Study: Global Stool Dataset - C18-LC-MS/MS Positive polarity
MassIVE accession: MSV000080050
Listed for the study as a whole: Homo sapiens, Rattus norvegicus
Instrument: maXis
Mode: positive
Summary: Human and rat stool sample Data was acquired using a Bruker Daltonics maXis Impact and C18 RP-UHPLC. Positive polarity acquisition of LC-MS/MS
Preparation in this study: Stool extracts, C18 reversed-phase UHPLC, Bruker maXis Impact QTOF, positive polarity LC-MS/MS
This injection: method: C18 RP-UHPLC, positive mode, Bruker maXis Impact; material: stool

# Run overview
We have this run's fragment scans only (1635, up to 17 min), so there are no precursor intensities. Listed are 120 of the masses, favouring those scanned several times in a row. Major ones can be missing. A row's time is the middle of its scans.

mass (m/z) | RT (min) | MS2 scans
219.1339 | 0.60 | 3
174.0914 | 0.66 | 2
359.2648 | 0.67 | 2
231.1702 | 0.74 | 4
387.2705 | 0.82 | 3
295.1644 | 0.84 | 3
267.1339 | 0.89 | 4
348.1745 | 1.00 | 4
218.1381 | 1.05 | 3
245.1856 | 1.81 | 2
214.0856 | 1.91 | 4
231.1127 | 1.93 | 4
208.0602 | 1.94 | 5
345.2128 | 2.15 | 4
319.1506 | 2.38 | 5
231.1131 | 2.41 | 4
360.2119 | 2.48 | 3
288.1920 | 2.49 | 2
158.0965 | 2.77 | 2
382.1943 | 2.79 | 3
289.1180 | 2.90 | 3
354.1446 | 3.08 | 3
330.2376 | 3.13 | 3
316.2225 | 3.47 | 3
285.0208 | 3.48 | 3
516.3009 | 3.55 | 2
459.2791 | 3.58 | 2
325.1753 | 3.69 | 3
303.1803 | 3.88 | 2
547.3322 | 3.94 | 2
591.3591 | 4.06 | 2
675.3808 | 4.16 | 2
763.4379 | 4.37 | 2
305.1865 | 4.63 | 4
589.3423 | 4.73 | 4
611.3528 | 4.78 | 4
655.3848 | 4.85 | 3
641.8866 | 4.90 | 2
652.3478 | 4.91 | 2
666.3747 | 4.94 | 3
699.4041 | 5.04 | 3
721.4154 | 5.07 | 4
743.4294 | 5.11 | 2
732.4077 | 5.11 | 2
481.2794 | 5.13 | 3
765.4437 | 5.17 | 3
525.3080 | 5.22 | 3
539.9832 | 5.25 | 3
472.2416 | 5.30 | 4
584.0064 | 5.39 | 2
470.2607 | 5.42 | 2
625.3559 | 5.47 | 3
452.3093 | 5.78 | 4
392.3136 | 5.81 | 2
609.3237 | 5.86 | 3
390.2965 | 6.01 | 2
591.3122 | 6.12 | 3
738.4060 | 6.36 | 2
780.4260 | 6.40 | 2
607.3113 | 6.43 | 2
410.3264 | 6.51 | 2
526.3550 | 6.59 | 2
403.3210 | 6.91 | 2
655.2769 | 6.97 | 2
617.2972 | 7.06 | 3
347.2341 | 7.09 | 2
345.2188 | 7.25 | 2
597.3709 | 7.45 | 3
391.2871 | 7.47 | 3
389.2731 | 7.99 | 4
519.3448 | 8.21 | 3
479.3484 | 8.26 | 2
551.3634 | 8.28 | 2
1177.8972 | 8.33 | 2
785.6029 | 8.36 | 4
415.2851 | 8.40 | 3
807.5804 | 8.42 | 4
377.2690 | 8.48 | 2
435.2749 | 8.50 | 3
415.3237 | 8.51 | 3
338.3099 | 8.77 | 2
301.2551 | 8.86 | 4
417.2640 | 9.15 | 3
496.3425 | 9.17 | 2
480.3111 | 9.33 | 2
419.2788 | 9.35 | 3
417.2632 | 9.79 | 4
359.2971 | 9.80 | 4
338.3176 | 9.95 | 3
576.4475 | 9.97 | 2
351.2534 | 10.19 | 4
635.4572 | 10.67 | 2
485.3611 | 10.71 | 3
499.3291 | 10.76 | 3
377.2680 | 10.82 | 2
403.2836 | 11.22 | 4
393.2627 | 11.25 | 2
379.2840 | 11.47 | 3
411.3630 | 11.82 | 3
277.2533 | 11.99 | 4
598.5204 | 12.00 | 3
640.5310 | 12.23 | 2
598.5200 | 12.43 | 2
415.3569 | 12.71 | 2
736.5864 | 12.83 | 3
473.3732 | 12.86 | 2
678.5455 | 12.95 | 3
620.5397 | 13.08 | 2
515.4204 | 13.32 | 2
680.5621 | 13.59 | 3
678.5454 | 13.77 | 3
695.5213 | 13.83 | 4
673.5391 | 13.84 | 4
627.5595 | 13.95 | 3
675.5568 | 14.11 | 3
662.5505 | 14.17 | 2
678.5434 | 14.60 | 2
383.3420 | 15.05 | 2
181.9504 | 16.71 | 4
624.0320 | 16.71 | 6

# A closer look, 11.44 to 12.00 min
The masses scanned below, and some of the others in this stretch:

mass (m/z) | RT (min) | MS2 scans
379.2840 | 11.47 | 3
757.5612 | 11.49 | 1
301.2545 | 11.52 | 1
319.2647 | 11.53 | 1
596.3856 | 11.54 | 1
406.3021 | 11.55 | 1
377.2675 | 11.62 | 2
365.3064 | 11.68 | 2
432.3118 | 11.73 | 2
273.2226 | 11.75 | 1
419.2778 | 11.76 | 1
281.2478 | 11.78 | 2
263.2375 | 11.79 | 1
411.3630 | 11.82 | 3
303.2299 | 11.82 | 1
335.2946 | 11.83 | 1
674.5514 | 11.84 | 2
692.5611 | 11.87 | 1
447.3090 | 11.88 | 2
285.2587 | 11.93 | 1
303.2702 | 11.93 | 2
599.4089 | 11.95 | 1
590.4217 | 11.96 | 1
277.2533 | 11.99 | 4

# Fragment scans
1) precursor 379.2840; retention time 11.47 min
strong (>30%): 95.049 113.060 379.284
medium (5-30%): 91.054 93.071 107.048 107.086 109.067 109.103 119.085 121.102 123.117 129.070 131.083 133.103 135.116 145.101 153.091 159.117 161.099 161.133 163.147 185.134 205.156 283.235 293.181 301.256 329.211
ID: Ion formula probably C23H39O4+.
Assigned peaks:
91.054 = C7H7+
93.071 = C7H9+
95.049 = C6H7O+
107.048 = C7H7O+
107.086 = C8H11+
109.067 = C7H9O+
109.103 = C8H13+
113.060 = C6H9O2+
119.085 = C9H11+
121.102 = C9H13+
123.117 = C9H15+
129.070 = C10H9+
133.103 = C10H13+
135.116 = C10H15+
145.101 = C11H13+
153.091 = C9H13O2+
159.117 = C12H15+
161.099 = C11H13O+
161.133 = C12H17+
163.147 = C12H19+
185.134 = C14H17+
301.256 = C21H33O+ loss of C2H6O3
379.284 = C23H39O4+ (precursor)
Candidates for C23H38O4 [M+H]+, with the chance of each:
Persenone A, CCCCCC=CCC=CCCCCCC=CC(=O)CC(O)COC(C)=O 0.49
none of these 0.51

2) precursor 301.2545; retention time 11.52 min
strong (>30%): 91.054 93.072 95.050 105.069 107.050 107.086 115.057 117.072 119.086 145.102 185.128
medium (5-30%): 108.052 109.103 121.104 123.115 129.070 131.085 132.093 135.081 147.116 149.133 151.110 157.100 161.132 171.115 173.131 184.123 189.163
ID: The ion is C21H33O+.
Assigned peaks:
91.054 = C7H7+
93.072 = C7H9+
95.050 = C6H7O+
105.069 = C8H9+ loss of C13H24O
107.050 = C7H7O+ loss of C14H26
107.086 = C8H11+ loss of C13H22O
109.103 = C8H13+ loss of C13H20O
117.072 = C9H9+ loss of C12H24O
119.086 = C9H11+ loss of C12H22O
121.104 = C9H13+ loss of C12H20O
129.070 = C10H9+ loss of C11H24O
131.085 = C10H11+ loss of C11H22O
135.081 = C9H11O+ loss of C12H22
145.102 = C11H13+ loss of C10H20O
147.116 = C11H15+ loss of C10H18O
149.133 = C11H17+ loss of C10H16O
161.132 = C12H17+ loss of C9H16O
173.131 = C13H17+ loss of C8H16O
189.163 = C14H21+ loss of C7H12O
Candidates for C21H32O [M+H]+, with the chance of each:
2-[(1E,8Z,11Z)-heptadeca-1,8,11-trienyl]furan, CCCCCC=CCC=CCCCCCC=Cc1ccco1 0.10
none of these 0.90

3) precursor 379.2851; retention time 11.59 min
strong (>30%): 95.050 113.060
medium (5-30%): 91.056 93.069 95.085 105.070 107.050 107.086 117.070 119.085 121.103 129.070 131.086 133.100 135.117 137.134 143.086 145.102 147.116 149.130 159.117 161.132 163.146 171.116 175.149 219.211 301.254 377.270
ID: Ion formula probably C23H39O4+.
Assigned peaks:
91.056 = C7H7+
93.069 = C7H9+
95.050 = C6H7O+
95.085 = C7H11+
105.070 = C8H9+
107.050 = C7H7O+
107.086 = C8H11+
113.060 = C6H9O2+
117.070 = C9H9+
119.085 = C9H11+
121.103 = C9H13+
129.070 = C10H9+
131.086 = C10H11+
133.100 = C10H13+
135.117 = C10H15+
137.134 = C10H17+
143.086 = C11H11+
145.102 = C11H13+
159.117 = C12H15+
161.132 = C12H17+
171.116 = C13H15+
175.149 = C13H19+
219.211 = C16H27+ loss of C7H12O4
301.254 = C21H33O+ loss of C2H6O3
Candidates for C23H38O4 [M+H]+, with the chance of each:
Persenone A, CCCCCC=CCC=CCCCCCC=CC(=O)CC(O)COC(C)=O 0.49
none of these 0.51

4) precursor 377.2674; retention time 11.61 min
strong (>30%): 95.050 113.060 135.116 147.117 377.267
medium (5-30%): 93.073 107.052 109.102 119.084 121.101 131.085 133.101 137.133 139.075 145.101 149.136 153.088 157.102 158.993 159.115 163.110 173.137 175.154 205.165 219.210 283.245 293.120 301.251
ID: Formula candidates: C18H37N2O6+ 0.21. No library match.

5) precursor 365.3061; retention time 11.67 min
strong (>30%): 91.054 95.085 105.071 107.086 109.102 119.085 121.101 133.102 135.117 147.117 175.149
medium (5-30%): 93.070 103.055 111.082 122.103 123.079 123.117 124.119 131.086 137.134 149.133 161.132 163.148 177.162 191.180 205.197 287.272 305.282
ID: The ion is C23H41O3+.
Assigned peaks:
91.054 = C7H7+
93.070 = C7H9+
95.085 = C7H11+
103.055 = C8H7+
105.071 = C8H9+
107.086 = C8H11+
109.102 = C8H13+
111.082 = C7H11O+
119.085 = C9H11+
121.101 = C9H13+
123.117 = C9H15+
131.086 = C10H11+
133.102 = C10H13+
135.117 = C10H15+
137.134 = C10H17+
147.117 = C11H15+
149.133 = C11H17+
161.132 = C12H17+
163.148 = C12H19+
175.149 = C13H19+ loss of C10H22O3
191.180 = C14H23+ loss of C9H18O3
205.197 = C15H25+ loss of C8H16O3
287.272 = C21H35+ loss of C2H6O3
305.282 = C21H37O+ loss of C2H4O2

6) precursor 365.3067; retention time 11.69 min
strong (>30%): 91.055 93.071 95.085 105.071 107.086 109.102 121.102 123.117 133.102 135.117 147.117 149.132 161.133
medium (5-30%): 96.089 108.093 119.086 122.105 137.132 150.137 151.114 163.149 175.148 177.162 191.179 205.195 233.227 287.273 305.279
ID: Level 3: related to the [M+H-H2O]+ ion of Avocadene 2-acetate, C=CCCCCCCCCCCCC(O)CC(CO)OC(C)=O, with +C4H6 (+54.0470 Da). Ion formula C23H41O3+. The formula is firmer than the structure.
Assigned peaks:
91.055 = C7H7+
93.071 = C7H9+
95.085 = C7H11+
107.086 = C8H11+
109.102 = C8H13+
119.086 = C9H11+
121.102 = C9H13+
123.117 = C9H15+
133.102 = C10H13+
135.117 = C10H15+
137.132 = C10H17+
147.117 = C11H15+
149.132 = C11H17+
151.114 = C10H15O+
161.133 = C12H17+
163.149 = C12H19+
175.148 = C13H19+ loss of C10H22O3
191.179 = C14H23+ loss of C9H18O3
205.195 = C15H25+ loss of C8H16O3
233.227 = C17H29+ loss of C6H12O3
287.273 = C21H35+ loss of C2H6O3

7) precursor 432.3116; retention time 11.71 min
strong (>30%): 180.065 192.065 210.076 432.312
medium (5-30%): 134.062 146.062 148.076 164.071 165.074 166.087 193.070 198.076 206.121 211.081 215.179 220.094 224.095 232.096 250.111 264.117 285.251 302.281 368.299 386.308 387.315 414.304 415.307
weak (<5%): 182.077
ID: The ion is C26H42NO4+.
Assigned peaks:
134.062 = C8H8NO+
146.062 = C9H8NO+
148.076 = C9H10NO+
164.071 = C9H10NO2+
166.087 = C9H12NO2+
180.065 = C9H10NO3+
192.065 = C10H10NO3+
198.076 = C9H12NO4+
210.076 = C10H12NO4+
215.179 = C16H23+
224.095 = C11H14NO4+
232.096 = C13H14NO3+
368.299 = C25H38NO+ loss of CH2O2 + H2O
386.308 = C25H40NO2+ loss of CH2O2
414.304 = C26H40NO3+ loss of H2O
432.312 = C26H42NO4+ (precursor)

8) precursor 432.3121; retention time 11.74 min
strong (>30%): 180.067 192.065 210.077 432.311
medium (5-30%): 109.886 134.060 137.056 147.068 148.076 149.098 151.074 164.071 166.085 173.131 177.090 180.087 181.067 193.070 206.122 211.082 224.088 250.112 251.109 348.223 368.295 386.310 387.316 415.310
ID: The ion is C26H42NO4+.
Assigned peaks:
134.060 = C8H8NO+
148.076 = C9H10NO+
149.098 = C10H13O+
151.074 = C9H11O2+
164.071 = C9H10NO2+
177.090 = C11H13O2+
180.067 = C9H10NO3+
181.067 = C13H9O+
192.065 = C10H10NO3+
210.077 = C10H12NO4+
368.295 = C25H38NO+ loss of CH2O2 + H2O
386.310 = C25H40NO2+ loss of CH2O2
432.311 = C26H42NO4+ (precursor)

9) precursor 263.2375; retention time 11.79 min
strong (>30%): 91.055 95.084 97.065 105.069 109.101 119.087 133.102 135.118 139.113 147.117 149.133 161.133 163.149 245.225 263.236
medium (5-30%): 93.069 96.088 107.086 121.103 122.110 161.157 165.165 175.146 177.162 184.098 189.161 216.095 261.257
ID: The ion is C18H31O+.
Assigned peaks:
91.055 = C7H7+ loss of C11H24O
93.069 = C7H9+ loss of C11H22O
95.084 = C7H11+ loss of C11H20O
97.065 = C6H9O+ loss of C12H22
105.069 = C8H9+ loss of C10H22O
107.086 = C8H11+ loss of C10H20O
109.101 = C8H13+ loss of C10H18O
119.087 = C9H11+ loss of C9H20O
121.103 = C9H13+ loss of C9H18O
133.102 = C10H13+ loss of C8H18O
135.118 = C10H15+ loss of C8H16O
139.113 = C9H15O+ loss of C9H16
147.117 = C11H15+ loss of C7H16O
149.133 = C11H17+ loss of C7H14O
161.133 = C12H17+ loss of C6H14O
163.149 = C12H19+ loss of C6H12O
165.165 = C12H21+ loss of C6H10O
245.225 = C18H29+ loss of H2O
263.236 = C18H31O+ (precursor)

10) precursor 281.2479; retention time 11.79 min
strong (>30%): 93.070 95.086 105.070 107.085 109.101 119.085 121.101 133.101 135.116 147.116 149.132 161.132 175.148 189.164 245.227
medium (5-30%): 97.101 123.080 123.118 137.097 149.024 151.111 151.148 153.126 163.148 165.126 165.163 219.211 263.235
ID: Ion C18H33O2+, likely [M+H]+ of C18H32O2; structure open.
Assigned peaks:
93.070 = C7H9+ loss of C11H24O2
95.086 = C7H11+ loss of C11H22O2
97.101 = C7H13+ loss of C11H20O2
105.070 = C8H9+
107.085 = C8H11+ loss of C10H22O2
109.101 = C8H13+ loss of C10H20O2
119.085 = C9H11+
121.101 = C9H13+ loss of C9H20O2
123.080 = C8H11O+ loss of C10H22O
123.118 = C9H15+ loss of C9H18O2
133.101 = C10H13+
135.116 = C10H15+ loss of C8H18O2
137.097 = C9H13O+ loss of C9H20O
147.116 = C11H15+
149.132 = C11H17+ loss of C7H16O2
151.111 = C10H15O+ loss of C8H18O
151.148 = C11H19+ loss of C7H14O2
153.126 = C10H17O+ loss of C8H16O
163.148 = C12H19+ loss of C6H14O2
165.126 = C11H17O+ loss of C7H16O
165.163 = C12H21+ loss of C6H12O2
219.211 = C16H27+ loss of C2H6O2
245.227 = C18H29+ loss of 2 H2O
263.235 = C18H31O+ loss of H2O

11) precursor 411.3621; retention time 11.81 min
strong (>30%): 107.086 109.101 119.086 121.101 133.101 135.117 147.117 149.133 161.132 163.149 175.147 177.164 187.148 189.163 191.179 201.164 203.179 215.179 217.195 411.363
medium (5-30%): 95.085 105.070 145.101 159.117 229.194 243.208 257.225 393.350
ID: Ion C29H47O+, likely [M+H]+ of C29H46O; structure open.
Assigned peaks:
95.085 = C7H11+
105.070 = C8H9+
107.086 = C8H11+
109.101 = C8H13+
119.086 = C9H11+
121.101 = C9H13+
133.101 = C10H13+
135.117 = C10H15+
145.101 = C11H13+
147.117 = C11H15+
149.133 = C11H17+
159.117 = C12H15+
161.132 = C12H17+
163.149 = C12H19+
175.147 = C13H19+
177.164 = C13H21+
187.148 = C14H19+
189.163 = C14H21+
191.179 = C14H23+
201.164 = C15H21+
203.179 = C15H23+
215.179 = C16H23+ loss of C13H24O
217.195 = C16H25+ loss of C13H22O
229.194 = C17H25+ loss of C12H22O
257.225 = C19H29+ loss of C10H18O
393.350 = C29H45+ loss of H2O
411.363 = C29H47O+ (precursor)
Candidates for C29H46O [M+H]+, with the chance of each:
CC1(C)CCC2CCC3(C)C(=CCC4C5(C)CCC(=O)C(C)(C)C5CCC43C)C2C1 0.29
CC1CCC2(C)CCC3(C)C(=CCC4C5(C)CCC(=O)C(C)C5CCC43C)C2C1C 0.03
none of these 0.68

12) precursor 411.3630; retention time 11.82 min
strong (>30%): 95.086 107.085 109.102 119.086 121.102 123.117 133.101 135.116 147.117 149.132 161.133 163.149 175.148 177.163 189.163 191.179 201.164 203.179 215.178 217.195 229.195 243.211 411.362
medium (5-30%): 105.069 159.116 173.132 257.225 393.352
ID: Level 3: related to the [M+H-2H2O]+ ion of 5beta-Cholestane-3alpha,7alpha,26-triol, CC(CO)CCCC(C)C1CCC2C3C(O)CC4CC(O)CCC4(C)C3CCC12C, with +C2H2 (+26.0157 Da). That gives C29H47O+. Most simply C2H2 more (two carbons and a double bond), position undetermined. Treat the relationship as a lead only.
Assigned peaks:
95.086 = C7H11+
105.069 = C8H9+
107.085 = C8H11+
109.102 = C8H13+
119.086 = C9H11+
121.102 = C9H13+
123.117 = C9H15+
133.101 = C10H13+
135.116 = C10H15+
147.117 = C11H15+
149.132 = C11H17+
159.116 = C12H15+
161.133 = C12H17+
163.149 = C12H19+
173.132 = C13H17+
175.148 = C13H19+
177.163 = C13H21+
189.163 = C14H21+
201.164 = C15H21+
203.179 = C15H23+
215.178 = C16H23+ loss of C13H24O
217.195 = C16H25+ loss of C13H22O
229.195 = C17H25+ loss of C12H22O
243.211 = C18H27+ loss of C11H20O
257.225 = C19H29+ loss of C10H18O
411.362 = C29H47O+ (precursor)

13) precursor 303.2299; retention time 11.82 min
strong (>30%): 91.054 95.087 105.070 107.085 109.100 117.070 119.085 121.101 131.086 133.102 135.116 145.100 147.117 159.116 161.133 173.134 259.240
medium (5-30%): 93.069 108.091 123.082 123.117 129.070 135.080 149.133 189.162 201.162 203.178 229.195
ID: Elutes with scan 10, and together they fit one molecule, C18H32O2, as [M+H]+ there and [M+Na]+ here. That would make the ion C18H32NaO2+.
Assigned peaks:
91.054 = C7H7+
95.087 = C7H11+
105.070 = C8H9+
117.070 = C9H9+
123.082 = C8H11O+ loss of C10H21NaO
123.117 = C9H15+ loss of C9H17NaO2
131.086 = C10H11+
133.102 = C10H13+
147.117 = C11H15+
149.133 = C11H17+ loss of C7H15NaO2
161.133 = C12H17+

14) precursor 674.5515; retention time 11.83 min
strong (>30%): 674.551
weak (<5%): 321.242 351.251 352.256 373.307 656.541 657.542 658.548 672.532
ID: Reads as inorganic or metal-containing ion.

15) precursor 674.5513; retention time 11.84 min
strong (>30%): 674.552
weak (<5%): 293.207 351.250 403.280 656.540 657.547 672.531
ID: Reads as inorganic or metal-containing ion.

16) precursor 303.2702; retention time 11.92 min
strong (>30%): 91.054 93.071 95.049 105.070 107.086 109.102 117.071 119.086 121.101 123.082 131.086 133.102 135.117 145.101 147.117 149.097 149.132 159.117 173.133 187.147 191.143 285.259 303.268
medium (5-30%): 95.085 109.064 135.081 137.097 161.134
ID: The ion is C21H35O+.
Assigned peaks:
91.054 = C7H7+
93.071 = C7H9+
95.049 = C6H7O+
95.085 = C7H11+
105.070 = C8H9+ loss of C13H26O
107.086 = C8H11+ loss of C13H24O
109.064 = C7H9O+ loss of C14H26
109.102 = C8H13+ loss of C13H22O
117.071 = C9H9+ loss of C12H26O
119.086 = C9H11+ loss of C12H24O
121.101 = C9H13+ loss of C12H22O
123.082 = C8H11O+ loss of C13H24
131.086 = C10H11+ loss of C11H24O
133.102 = C10H13+ loss of C11H22O
135.081 = C9H11O+ loss of C12H24
135.117 = C10H15+ loss of C11H20O
137.097 = C9H13O+ loss of C12H22
145.101 = C11H13+ loss of C10H22O
147.117 = C11H15+ loss of C10H20O
149.097 = C10H13O+ loss of C11H22
149.132 = C11H17+ loss of C10H18O
159.117 = C12H15+ loss of C9H20O
161.134 = C12H17+ loss of C9H18O
173.133 = C13H17+ loss of C8H18O
187.147 = C14H19+ loss of C7H16O
191.143 = C13H19O+ loss of C8H16
285.259 = C21H33+ loss of H2O
303.268 = C21H35O+ (precursor)

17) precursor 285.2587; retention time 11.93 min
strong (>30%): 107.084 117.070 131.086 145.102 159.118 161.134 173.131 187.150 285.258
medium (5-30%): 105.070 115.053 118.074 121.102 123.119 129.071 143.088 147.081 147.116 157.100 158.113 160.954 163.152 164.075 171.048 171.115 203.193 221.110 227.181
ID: Low-mass fragments fit 145.102 C11H13+, 123.119 C9H15+, 121.102 C9H13+. Formula: undetermined. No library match.

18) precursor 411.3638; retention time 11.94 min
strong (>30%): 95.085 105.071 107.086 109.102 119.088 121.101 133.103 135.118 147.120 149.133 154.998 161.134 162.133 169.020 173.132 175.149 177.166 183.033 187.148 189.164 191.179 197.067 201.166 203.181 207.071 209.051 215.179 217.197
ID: Ion formula probably C29H47O+.
Assigned peaks:
95.085 = C7H11+
105.071 = C8H9+
107.086 = C8H11+
109.102 = C8H13+
119.088 = C9H11+
121.101 = C9H13+
133.103 = C10H13+
135.118 = C10H15+
149.133 = C11H17+
161.134 = C12H17+
173.132 = C13H17+
175.149 = C13H19+
177.166 = C13H21+
187.148 = C14H19+
189.164 = C14H21+
191.179 = C14H23+
201.166 = C15H21+
203.181 = C15H23+
215.179 = C16H23+ loss of C13H24O
217.197 = C16H25+ loss of C13H22O

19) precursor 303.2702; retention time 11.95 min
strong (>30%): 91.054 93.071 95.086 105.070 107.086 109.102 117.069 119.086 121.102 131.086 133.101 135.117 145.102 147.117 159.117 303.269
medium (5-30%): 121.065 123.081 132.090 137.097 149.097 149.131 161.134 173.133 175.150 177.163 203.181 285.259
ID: The ion is C21H35O+.
Assigned peaks:
91.054 = C7H7+
93.071 = C7H9+
95.086 = C7H11+
105.070 = C8H9+ loss of C13H26O
107.086 = C8H11+ loss of C13H24O
109.102 = C8H13+ loss of C13H22O
117.069 = C9H9+ loss of C12H26O
119.086 = C9H11+ loss of C12H24O
121.065 = C8H9O+ loss of C13H26
121.102 = C9H13+ loss of C12H22O
123.081 = C8H11O+ loss of C13H24
131.086 = C10H11+ loss of C11H24O
133.101 = C10H13+ loss of C11H22O
135.117 = C10H15+ loss of C11H20O
137.097 = C9H13O+ loss of C12H22
145.102 = C11H13+ loss of C10H22O
147.117 = C11H15+ loss of C10H20O
149.097 = C10H13O+ loss of C11H22
149.131 = C11H17+ loss of C10H18O
159.117 = C12H15+ loss of C9H20O
161.134 = C12H17+ loss of C9H18O
173.133 = C13H17+ loss of C8H18O
175.150 = C13H19+ loss of C8H16O
177.163 = C13H21+ loss of C8H14O
203.181 = C15H23+ loss of C6H12O
285.259 = C21H33+ loss of H2O
303.269 = C21H35O+ (precursor)

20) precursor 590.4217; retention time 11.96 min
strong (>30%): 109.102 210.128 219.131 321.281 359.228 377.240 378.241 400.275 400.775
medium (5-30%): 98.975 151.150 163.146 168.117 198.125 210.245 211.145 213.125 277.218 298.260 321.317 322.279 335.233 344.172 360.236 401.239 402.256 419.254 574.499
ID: Low-mass fragments fit 151.150 C11H19+, 109.102 C8H13+. Formula: undetermined. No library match.

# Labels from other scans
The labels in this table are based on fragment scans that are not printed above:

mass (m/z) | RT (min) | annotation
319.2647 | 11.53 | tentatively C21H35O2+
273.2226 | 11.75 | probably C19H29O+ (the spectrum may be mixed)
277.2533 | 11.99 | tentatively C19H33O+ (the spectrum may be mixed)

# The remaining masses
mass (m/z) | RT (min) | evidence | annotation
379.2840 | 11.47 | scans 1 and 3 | tentatively C23H39O4+
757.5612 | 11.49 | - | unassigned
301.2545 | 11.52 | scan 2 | C21H33O+
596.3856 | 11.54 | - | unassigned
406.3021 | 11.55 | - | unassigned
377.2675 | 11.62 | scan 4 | unassigned
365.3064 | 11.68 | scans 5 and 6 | C23H41O3+
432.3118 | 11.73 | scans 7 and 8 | C26H42NO4+
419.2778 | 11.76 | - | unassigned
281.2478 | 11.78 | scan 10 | probably C18H32O2 [M+H]+
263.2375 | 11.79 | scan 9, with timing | probably [M+H-H2O]+ of the molecule that gives 281.2478 (C18H32O2)
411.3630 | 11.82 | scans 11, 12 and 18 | probably C29H46O [M+H]+
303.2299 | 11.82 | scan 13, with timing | probably [M+Na]+ of the molecule that gives 281.2478 (C18H32O2)
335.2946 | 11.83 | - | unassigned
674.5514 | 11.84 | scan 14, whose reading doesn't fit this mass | unassigned
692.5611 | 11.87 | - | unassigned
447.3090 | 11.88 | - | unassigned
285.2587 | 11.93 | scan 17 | unassigned
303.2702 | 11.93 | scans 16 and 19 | C21H35O+
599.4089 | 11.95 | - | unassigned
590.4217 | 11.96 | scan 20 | unassigned

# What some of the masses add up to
- At 11.78 min, 3 masses probably come from one molecule, C18H32O2: 281.2478 [M+H]+, 303.2299 [M+Na]+ and 263.2375 [M+H-H2O]+.